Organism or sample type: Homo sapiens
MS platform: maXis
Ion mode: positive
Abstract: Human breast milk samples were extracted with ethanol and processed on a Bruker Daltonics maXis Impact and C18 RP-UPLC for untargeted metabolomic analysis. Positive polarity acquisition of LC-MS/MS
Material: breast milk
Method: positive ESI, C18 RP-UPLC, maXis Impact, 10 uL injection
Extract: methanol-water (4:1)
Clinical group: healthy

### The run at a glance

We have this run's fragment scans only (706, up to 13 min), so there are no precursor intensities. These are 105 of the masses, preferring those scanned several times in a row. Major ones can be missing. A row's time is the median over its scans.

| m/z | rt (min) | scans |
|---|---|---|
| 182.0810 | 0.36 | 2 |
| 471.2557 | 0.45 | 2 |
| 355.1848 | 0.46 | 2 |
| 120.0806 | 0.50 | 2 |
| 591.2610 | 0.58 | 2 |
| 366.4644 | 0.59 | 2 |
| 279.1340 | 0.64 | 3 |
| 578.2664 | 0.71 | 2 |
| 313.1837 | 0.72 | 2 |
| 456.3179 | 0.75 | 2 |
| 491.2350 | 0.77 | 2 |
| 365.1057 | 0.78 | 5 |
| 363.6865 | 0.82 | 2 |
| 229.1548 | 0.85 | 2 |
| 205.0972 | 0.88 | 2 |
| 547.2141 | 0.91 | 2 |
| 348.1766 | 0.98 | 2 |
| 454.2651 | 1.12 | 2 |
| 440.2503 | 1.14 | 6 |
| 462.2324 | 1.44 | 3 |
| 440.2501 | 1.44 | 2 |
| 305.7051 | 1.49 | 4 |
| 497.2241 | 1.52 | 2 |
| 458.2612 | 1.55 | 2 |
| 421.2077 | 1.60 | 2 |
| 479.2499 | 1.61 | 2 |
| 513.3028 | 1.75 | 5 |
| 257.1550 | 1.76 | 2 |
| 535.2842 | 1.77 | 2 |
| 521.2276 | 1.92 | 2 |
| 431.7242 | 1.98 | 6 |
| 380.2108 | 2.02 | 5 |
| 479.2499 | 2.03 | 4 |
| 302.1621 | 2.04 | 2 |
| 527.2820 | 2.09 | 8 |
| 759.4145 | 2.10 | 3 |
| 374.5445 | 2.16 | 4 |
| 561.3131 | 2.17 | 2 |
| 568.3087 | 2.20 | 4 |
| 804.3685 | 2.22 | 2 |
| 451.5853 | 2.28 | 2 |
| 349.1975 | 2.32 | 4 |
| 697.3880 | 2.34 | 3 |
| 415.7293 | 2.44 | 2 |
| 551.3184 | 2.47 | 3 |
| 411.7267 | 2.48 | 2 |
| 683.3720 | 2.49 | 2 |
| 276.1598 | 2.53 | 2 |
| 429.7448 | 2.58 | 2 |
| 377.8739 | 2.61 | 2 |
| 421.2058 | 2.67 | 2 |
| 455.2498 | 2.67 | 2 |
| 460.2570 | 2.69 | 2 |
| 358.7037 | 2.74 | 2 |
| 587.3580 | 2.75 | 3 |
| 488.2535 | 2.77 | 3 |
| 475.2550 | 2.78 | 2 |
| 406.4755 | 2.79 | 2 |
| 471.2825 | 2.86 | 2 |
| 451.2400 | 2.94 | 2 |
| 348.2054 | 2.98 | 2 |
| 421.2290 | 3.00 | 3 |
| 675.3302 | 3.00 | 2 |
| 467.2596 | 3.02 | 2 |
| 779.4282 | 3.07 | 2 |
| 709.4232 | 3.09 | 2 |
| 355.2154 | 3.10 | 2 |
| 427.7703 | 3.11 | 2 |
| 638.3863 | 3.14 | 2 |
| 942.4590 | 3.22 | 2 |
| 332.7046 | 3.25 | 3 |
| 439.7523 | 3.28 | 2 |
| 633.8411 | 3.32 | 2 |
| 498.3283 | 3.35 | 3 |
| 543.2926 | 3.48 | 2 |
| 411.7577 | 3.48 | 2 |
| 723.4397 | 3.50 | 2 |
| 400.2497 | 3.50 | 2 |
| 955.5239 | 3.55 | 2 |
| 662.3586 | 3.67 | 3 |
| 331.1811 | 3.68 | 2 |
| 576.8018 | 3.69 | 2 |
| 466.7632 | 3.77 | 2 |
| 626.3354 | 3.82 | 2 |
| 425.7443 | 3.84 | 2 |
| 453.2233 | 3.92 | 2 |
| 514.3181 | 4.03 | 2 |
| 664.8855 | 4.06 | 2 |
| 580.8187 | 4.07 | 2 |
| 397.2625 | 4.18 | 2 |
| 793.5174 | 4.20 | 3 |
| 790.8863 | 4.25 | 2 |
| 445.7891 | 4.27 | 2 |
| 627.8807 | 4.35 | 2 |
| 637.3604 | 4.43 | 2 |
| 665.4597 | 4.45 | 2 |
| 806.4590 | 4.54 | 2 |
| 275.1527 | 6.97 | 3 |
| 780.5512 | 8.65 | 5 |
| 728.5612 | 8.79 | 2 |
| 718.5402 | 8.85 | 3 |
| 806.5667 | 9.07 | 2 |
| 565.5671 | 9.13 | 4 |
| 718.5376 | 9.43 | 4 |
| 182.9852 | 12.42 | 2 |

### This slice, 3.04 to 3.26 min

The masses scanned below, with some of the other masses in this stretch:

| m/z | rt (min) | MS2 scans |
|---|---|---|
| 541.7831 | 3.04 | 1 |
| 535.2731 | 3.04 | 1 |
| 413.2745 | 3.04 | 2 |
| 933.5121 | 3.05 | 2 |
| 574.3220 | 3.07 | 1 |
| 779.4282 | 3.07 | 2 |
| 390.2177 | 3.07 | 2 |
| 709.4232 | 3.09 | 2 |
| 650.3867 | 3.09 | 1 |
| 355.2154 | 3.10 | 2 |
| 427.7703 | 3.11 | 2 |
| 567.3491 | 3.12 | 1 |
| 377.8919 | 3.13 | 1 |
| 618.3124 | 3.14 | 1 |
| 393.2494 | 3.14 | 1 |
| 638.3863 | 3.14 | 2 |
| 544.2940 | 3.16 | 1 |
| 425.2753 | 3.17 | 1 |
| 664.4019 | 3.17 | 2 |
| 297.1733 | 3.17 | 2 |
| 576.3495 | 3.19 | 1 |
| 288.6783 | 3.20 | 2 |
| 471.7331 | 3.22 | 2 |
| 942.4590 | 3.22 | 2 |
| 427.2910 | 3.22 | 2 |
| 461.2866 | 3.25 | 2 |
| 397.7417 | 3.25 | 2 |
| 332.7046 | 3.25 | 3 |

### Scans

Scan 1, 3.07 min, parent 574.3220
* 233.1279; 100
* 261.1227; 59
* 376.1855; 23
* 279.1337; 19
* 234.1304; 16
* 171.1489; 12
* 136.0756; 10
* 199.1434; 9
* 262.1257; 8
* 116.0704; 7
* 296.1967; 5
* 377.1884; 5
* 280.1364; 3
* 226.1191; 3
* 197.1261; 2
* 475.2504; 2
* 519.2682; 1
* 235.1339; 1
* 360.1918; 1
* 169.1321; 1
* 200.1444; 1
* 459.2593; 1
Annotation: C29H44N5O7+; most likely C29H43N5O7 as [M+H]+. No structure assigned. Likely class: Polypeptides.
Peak formulas, by exact mass:
  m/z 116.0704 C5H10NO2+
  m/z 136.0756 C8H10NO+
  m/z 171.1489 C9H19N2O+
  m/z 199.1434 C10H19N2O2+
  m/z 233.1279 C13H17N2O2+
  m/z 261.1227 C14H17N2O3+
  m/z 279.1337 C14H19N2O4+
  m/z 296.1967 C15H26N3O3+
  m/z 376.1855 C19H26N3O5+
Possible structures for C29H43N5O7 [M+H]+ (probability):
  CC(C)C(N)C(=O)NC(C(=O)N1CCCC1C(=O)NC(Cc1ccc(O)cc1)C(=O)N1CCCC1C(=O)O)C(C)C (in silico) 0.22
  something else 0.78

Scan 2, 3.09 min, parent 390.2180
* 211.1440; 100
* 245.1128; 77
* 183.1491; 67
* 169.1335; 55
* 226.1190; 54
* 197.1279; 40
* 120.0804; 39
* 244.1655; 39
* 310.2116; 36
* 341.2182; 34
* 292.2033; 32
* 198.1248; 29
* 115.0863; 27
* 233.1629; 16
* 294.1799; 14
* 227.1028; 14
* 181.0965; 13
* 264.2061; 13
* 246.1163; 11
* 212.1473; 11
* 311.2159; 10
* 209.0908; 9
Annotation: Fragments with one fitting formula: 120.0804 C8H10N+, 115.0863 C5H11N2O+. Formula: undetermined. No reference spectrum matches.

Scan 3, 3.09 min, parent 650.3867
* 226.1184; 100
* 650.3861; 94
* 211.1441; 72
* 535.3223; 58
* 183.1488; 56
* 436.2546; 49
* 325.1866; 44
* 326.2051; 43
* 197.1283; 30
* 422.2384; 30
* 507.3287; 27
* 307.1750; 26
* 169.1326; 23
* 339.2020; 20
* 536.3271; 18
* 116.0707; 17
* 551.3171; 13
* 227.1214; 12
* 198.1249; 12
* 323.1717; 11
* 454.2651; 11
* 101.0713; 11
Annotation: C31H52N7O8+; most likely C31H51N7O8 as [M+H]+. No structure assigned.
Peak formulas, by exact mass:
  m/z 101.0713 C4H9N2O+
  m/z 116.0707 C5H10NO2+
  m/z 169.1326 C9H17N2O+
  m/z 183.1488 C10H19N2O+
  m/z 197.1283 C10H17N2O2+
  m/z 211.1441 C11H19N2O2+
  m/z 422.2384 C20H32N5O5+
  m/z 436.2546 C21H34N5O5+
  m/z 454.2651 C21H36N5O6+
  m/z 507.3287 C25H43N6O5+
  m/z 535.3223 C26H43N6O6+
  m/z 551.3171 C26H43N6O7+
  m/z 650.3861 precursor
Possible structures for C31H51N7O8 [M+H]+ (probability):
  CCC(C)C(NC(=O)C1CCCN1C(=O)C(CCC(N)=O)NC(=O)C1CCCN1C(=O)C(N)C(C)C)C(=O)N1CCCC1C(=O)O (in silico) 0.07
  CC(C)CC(NC(=O)C1CCCN1C(=O)C(CCC(N)=O)NC(=O)C1CCCN1C(=O)C(N)C(C)C)C(=O)N1CCCC1C(=O)O (in silico) 0.04
  something else 0.89

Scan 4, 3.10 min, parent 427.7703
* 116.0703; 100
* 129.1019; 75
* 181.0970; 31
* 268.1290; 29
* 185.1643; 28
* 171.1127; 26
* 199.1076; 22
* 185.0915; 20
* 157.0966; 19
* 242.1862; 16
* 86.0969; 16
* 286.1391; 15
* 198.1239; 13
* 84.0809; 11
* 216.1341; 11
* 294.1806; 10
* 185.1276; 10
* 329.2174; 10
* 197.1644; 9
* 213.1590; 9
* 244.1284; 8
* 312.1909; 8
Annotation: Fragments with one fitting formula: 116.0703 C5H10NO2+, 86.0969 C5H12N+, 84.0809 C5H10N+. Formula: undetermined. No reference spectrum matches.

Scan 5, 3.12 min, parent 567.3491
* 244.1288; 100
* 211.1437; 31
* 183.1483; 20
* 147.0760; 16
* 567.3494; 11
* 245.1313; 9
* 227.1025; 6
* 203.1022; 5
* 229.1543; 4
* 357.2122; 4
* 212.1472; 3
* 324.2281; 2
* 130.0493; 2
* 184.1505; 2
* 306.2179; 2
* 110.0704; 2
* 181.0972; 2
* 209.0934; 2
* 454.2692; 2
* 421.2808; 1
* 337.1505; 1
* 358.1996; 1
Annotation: C27H47N6O7+; most likely C27H46N6O7 as [M+H]+. No structure assigned.
Peak formulas, by exact mass:
  m/z 147.0760 C5H11N2O3+
  m/z 183.1483 C10H19N2O+
  m/z 203.1022 C8H15N2O4+
  m/z 211.1437 C11H19N2O2+
  m/z 227.1025 C10H15N2O4+
  m/z 244.1288 C10H18N3O4+
  m/z 567.3494 precursor
Possible structures for C27H46N6O7 [M+H]+ (probability):
  CCC(C)C(NC(=O)C1CCCN1)C(=O)NC(CC(C)C)C(=O)N1CCCC1C(=O)NC(CCC(N)=O)C(=O)O (in silico) 0.09
  CC(C)CC(N)C(=O)N1CCCC1C(=O)NC(CC(C)C)C(=O)N1CCCC1C(=O)NC(CCC(N)=O)C(=O)O (in silico) 0.03
  something else 0.88

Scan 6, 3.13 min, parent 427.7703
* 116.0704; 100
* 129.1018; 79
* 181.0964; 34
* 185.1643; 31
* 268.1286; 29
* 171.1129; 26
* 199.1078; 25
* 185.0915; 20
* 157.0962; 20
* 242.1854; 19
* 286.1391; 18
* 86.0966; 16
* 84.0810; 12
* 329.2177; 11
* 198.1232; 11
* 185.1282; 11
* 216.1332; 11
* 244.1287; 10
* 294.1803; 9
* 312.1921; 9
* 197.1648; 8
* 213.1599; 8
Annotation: Fragments with one fitting formula: 171.1129 C8H15N2O2+, 116.0704 C5H10NO2+, 86.0966 C5H12N+, 84.0810 C5H10N+. Formula: undetermined. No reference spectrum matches.

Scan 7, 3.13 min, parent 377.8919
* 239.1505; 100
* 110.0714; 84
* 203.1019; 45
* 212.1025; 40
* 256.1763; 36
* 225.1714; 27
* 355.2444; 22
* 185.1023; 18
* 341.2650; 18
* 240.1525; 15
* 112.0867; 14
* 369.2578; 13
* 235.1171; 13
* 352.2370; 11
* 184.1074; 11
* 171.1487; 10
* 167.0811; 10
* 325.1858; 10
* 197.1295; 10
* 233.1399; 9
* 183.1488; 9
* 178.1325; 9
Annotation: Fragments with one fitting formula: 112.0867 C5H10N3+. Formula: undetermined. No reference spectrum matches.

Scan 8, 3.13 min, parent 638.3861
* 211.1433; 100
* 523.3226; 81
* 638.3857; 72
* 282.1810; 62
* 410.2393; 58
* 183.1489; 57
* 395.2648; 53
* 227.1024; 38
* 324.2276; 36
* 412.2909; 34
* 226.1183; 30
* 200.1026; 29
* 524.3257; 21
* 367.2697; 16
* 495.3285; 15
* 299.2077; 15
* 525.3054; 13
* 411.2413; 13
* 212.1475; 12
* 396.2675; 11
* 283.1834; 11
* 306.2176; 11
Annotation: C30H52N7O8+; most likely C30H51N7O8 as [M+H]+. No structure assigned. Likely class: Polypeptides.
Peak formulas, by exact mass:
  m/z 183.1489 C10H19N2O+
  m/z 200.1026 C8H14N3O3+
  m/z 211.1433 C11H19N2O2+
  m/z 227.1024 C10H15N2O4+
  m/z 282.1810 C14H24N3O3+
  m/z 299.2077 C14H27N4O3+
  m/z 306.2176 C17H28N3O2+
  m/z 324.2276 C17H30N3O3+
  m/z 410.2393 C19H32N5O5+
  m/z 495.3285 C24H43N6O5+
  m/z 523.3226 C25H43N6O6+
  m/z 638.3857 precursor

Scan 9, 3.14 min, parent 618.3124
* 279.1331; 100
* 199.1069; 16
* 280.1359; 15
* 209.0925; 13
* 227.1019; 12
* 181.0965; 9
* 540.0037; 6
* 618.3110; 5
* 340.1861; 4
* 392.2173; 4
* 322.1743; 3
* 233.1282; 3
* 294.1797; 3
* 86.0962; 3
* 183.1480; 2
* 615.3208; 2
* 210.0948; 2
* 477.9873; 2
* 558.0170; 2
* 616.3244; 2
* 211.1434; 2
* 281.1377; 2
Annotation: [M+H]+ of C30H43N5O9; a weak lead is CC(C)CC(NC(=O)C(CCC(=O)O)NC(=O)C1CCCN1)C(=O)N1CCCC1C(=O)NC(Cc1ccc(O)cc1)C(=O)O or something close to it.
Peak formulas, by exact mass:
  m/z 181.0965 C9H13N2O2+
  m/z 199.1069 C9H15N2O3+
  m/z 209.0925 C10H13N2O3+
  m/z 227.1019 C10H15N2O4+
  m/z 279.1331 C14H19N2O4+
  m/z 340.1861 C16H26N3O5+
  m/z 392.2173 C20H30N3O5+
  m/z 618.3110 precursor
Possible structures for C30H43N5O9 [M+H]+ (probability):
  CC(C)CC(NC(=O)C(CCC(=O)O)NC(=O)C1CCCN1)C(=O)N1CCCC1C(=O)NC(Cc1ccc(O)cc1)C(=O)O 0.08
  CC(C)CC(NC(=O)C1CCCN1C(=O)C(N)CCC(=O)O)C(=O)N1CCCC1C(=O)NC(Cc1ccc(O)cc1)C(=O)O (in silico) 0.05
  CCC(C)C(NC(=O)C1CCCN1C(=O)C(N)CCC(=O)O)C(=O)N1CCCC1C(=O)NC(Cc1ccc(O)cc1)C(=O)O (in silico) 0.04
  something else 0.83

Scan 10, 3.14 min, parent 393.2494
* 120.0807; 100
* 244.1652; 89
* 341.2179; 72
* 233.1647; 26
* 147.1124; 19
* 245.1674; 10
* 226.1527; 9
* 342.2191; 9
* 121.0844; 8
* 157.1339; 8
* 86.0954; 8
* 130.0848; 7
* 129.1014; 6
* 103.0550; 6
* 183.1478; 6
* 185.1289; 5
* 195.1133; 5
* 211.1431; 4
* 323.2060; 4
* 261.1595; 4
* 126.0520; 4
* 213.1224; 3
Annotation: Best ion formula, uncertain: C20H33N4O4+.
Peak formulas, by exact mass:
  m/z 103.0550 C8H7+
  m/z 120.0807 C8H10N+
  m/z 129.1014 C6H13N2O+
  m/z 147.1124 C6H15N2O2+
  m/z 157.1339 C8H17N2O+
  m/z 185.1289 C9H17N2O2+
  m/z 195.1133 C10H15N2O2+
  m/z 211.1431 C11H19N2O2+
  m/z 233.1647 C14H21N2O+
  m/z 244.1652 C11H22N3O3+
  m/z 323.2060 C16H27N4O3+
  m/z 341.2179 C16H29N4O4+

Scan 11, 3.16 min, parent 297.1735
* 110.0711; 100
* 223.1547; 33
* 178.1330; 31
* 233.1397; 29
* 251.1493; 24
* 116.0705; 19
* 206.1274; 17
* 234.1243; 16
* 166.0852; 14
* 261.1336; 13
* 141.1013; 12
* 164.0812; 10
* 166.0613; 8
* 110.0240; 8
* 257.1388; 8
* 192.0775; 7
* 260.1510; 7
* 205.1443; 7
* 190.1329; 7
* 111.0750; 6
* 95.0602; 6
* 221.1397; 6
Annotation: Fragments with one fitting formula: 110.0711 C5H8N3+, 95.0602 C5H7N2+. Formula: undetermined. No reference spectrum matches.

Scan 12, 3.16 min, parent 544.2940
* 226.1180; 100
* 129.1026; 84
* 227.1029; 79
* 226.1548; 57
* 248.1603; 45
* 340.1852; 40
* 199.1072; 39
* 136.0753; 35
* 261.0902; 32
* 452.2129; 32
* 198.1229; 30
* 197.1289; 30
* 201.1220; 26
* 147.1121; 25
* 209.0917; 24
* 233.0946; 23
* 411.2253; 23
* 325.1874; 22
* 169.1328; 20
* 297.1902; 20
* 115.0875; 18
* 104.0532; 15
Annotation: Fragments with one fitting formula: 147.1121 C6H15N2O2+, 129.1026 C6H13N2O+. Formula: undetermined. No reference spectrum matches.

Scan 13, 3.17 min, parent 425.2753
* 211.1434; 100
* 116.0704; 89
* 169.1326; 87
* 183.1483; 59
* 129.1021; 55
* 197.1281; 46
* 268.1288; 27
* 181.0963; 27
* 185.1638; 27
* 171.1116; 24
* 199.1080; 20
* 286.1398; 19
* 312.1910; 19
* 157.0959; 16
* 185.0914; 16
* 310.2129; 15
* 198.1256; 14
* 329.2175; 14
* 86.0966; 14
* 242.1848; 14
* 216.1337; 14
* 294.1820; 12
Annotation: Best ion formula, uncertain: C21H37N4O5+.
Peak formulas, by exact mass:
  m/z 86.0966 C5H12N+
  m/z 116.0704 C5H10NO2+
  m/z 129.1021 C6H13N2O+
  m/z 169.1326 C9H17N2O+
  m/z 181.0963 C9H13N2O2+
  m/z 183.1483 C10H19N2O+
  m/z 185.0914 C8H13N2O3+
  m/z 197.1281 C10H17N2O2+
  m/z 199.1080 C9H15N2O3+
  m/z 211.1434 C11H19N2O2+
  m/z 216.1337 C9H18N3O3+
  m/z 268.1288 C12H18N3O4+
  m/z 286.1398 C12H20N3O5+
  m/z 294.1820 C15H24N3O3+
  m/z 310.2129 C16H28N3O3+
  m/z 312.1910 C15H26N3O4+
  m/z 329.2175 C15H29N4O4+

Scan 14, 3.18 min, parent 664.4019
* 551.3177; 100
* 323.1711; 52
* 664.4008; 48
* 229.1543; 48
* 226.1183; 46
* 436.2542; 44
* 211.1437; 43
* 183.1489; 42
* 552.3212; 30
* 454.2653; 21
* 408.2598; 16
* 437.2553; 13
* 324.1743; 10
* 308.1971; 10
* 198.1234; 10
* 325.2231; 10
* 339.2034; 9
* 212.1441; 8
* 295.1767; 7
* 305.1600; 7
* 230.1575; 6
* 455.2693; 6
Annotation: C32H54N7O8+; most likely C32H53N7O8 as [M+H]+. No structure assigned.
Peak formulas, by exact mass:
  m/z 183.1489 C10H19N2O+
  m/z 198.1234 C9H16N3O2+
  m/z 211.1437 C11H19N2O2+
  m/z 229.1543 C11H21N2O3+
  m/z 295.1767 C14H23N4O3+
  m/z 308.1971 C16H26N3O3+
  m/z 339.2034 C16H27N4O4+
  m/z 436.2542 C21H34N5O5+
  m/z 454.2653 C21H36N5O6+
  m/z 551.3177 C26H43N6O7+
  m/z 664.4008 precursor

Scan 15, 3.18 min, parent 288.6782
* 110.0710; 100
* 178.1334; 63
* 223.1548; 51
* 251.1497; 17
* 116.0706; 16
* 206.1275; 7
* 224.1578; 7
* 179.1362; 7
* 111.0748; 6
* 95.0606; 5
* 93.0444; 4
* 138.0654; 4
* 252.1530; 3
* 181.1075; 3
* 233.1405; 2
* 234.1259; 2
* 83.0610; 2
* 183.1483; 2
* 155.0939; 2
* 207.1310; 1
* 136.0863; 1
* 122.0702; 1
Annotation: Formula: undetermined. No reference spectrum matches.

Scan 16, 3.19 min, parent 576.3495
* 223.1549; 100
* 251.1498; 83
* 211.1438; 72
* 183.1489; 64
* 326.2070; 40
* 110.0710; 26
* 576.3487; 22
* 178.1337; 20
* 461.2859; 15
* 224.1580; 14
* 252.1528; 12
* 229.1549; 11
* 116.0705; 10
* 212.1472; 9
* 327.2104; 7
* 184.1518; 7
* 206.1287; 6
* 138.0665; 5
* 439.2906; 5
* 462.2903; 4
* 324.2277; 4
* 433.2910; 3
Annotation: C28H46N7O6+; most likely C28H45N7O6 as [M+H]+. No structure assigned. Likely class: Polypeptides.
Peak formulas, by exact mass:
  m/z 110.0710 C5H8N3+
  m/z 116.0705 C5H10NO2+
  m/z 138.0665 C6H8N3O+
  m/z 178.1337 C10H16N3+
  m/z 183.1489 C10H19N2O+
  m/z 206.1287 C11H16N3O+
  m/z 211.1438 C11H19N2O2+
  m/z 229.1549 C11H21N2O3+
  m/z 439.2906 C22H39N4O5+
  m/z 461.2859 C23H37N6O4+
  m/z 576.3487 precursor
Possible structures for C28H45N7O6 [M+H]+ (probability):
  CC(C)CC(NC(=O)C1CCCN1C(=O)C(CC(C)C)NC(=O)C(N)Cc1cnc[nH]1)C(=O)N1CCCC1C(=O)O 0.13
  CCC(C)C(NC(=O)C1CCCN1C(=O)C(NC(=O)C(N)Cc1cnc[nH]1)C(C)CC)C(=O)N1CCCC1C(=O)O (in silico) 0.04
  CCC(C)C(NC(=O)C(N)Cc1cnc[nH]1)C(=O)N1CCCC1C(=O)NC(CC(C)C)C(=O)N1CCCC1C(=O)O (in silico) 0.03
  something else 0.80

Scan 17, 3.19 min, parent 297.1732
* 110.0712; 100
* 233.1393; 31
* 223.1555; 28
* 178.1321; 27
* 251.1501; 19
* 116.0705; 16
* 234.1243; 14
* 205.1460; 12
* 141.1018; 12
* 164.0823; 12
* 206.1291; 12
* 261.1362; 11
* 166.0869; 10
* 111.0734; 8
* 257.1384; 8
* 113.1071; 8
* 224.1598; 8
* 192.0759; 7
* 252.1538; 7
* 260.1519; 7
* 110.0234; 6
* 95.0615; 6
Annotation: Fragments with one fitting formula: 113.1071 C6H13N2+, 110.0712 C5H8N3+. Formula: undetermined. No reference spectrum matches.

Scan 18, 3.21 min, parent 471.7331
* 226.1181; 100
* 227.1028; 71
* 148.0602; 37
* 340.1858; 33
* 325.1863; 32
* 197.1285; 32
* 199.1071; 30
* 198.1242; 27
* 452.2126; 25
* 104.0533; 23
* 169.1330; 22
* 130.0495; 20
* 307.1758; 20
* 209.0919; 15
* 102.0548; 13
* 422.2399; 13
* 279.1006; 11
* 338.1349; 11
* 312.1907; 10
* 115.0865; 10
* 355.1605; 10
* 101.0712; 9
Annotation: Fragments with one fitting formula: 130.0495 C5H8NO3+, 115.0865 C5H11N2O+, 102.0548 C4H8NO2+, 101.0712 C4H9N2O+. Formula: undetermined. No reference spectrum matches.

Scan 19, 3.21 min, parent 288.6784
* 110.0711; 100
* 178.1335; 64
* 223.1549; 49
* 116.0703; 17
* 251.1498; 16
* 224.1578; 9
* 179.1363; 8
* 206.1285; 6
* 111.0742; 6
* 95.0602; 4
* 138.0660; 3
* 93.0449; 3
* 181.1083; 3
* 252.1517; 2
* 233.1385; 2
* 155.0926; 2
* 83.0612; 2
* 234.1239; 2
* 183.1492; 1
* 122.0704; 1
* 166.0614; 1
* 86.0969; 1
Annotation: Formula: undetermined. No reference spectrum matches.

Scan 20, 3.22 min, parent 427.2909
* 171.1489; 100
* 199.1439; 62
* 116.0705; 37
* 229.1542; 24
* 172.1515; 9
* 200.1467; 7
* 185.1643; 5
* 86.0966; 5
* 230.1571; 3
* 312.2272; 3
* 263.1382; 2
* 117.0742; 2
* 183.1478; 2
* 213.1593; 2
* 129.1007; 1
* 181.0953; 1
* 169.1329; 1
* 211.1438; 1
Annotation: C21H39N4O5+; most likely C21H38N4O5 as [M+H]+. No structure assigned.
Peak formulas, by exact mass:
  m/z 86.0966 C5H12N+
  m/z 116.0705 C5H10NO2+
  m/z 171.1489 C9H19N2O+
  m/z 185.1643 C10H21N2O+
  m/z 199.1439 C10H19N2O2+
  m/z 229.1542 C11H21N2O3+
Possible structures for C21H38N4O5 [M+H]+ (probability):
  CC(C)CC(NC(=O)C(NC(=O)C(N)C(C)C)C(C)C)C(=O)N1CCCC1C(=O)O (in silico) 0.09
  CCC(C)C(NC(=O)C(NC(=O)C(N)C(C)C)C(C)C)C(=O)N1CCCC1C(=O)O (in silico) 0.05
  something else 0.86

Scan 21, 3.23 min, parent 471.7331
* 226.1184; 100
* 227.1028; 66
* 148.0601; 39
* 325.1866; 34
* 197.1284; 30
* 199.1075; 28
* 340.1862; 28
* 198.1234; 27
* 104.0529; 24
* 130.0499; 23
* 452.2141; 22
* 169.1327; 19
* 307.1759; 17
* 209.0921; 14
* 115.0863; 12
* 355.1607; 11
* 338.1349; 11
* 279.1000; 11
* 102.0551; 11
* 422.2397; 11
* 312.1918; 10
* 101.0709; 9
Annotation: Fragments with one fitting formula: 130.0499 C5H8NO3+, 115.0863 C5H11N2O+, 102.0551 C4H8NO2+, 101.0709 C4H9N2O+. Formula: undetermined. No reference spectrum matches.

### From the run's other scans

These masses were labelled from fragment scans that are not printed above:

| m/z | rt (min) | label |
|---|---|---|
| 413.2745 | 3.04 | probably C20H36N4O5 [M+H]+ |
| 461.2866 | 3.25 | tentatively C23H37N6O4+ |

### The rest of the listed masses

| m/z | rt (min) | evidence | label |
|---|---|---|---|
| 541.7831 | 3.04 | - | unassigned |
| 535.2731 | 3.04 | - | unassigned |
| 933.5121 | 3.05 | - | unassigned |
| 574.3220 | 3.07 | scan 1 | probably C29H43N5O7 [M+H]+ |
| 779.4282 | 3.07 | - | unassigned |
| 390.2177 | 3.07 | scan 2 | unassigned |
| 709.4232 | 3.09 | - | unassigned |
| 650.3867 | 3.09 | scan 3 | probably C31H51N7O8 [M+H]+ |
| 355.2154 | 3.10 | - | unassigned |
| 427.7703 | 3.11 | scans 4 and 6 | unassigned |
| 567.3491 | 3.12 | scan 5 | probably C27H46N6O7 [M+H]+ |
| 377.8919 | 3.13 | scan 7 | unassigned |
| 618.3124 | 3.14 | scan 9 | tentatively CC(C)CC(NC(=O)C(CCC(=O)O)NC(=O)C1CCCN1)C(=O)N1CCCC1C(=O)NC(Cc1ccc(O)cc1)C(=O)O or an isomer, C30H43N5O9 [M+H]+ |
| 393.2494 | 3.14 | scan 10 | tentatively C20H33N4O4+ |
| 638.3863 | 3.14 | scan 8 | probably C30H51N7O8 [M+H]+ |
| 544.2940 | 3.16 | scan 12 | unassigned |
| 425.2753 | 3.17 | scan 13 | tentatively C21H37N4O5+ |
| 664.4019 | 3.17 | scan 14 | probably C32H53N7O8 [M+H]+ |
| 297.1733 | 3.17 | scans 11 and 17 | unassigned |
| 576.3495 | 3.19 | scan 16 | probably C28H45N7O6 [M+H]+ |
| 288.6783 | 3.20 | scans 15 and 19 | unassigned |
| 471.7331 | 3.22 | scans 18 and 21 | unassigned |
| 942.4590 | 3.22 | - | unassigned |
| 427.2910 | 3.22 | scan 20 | probably C21H38N4O5 [M+H]+ |
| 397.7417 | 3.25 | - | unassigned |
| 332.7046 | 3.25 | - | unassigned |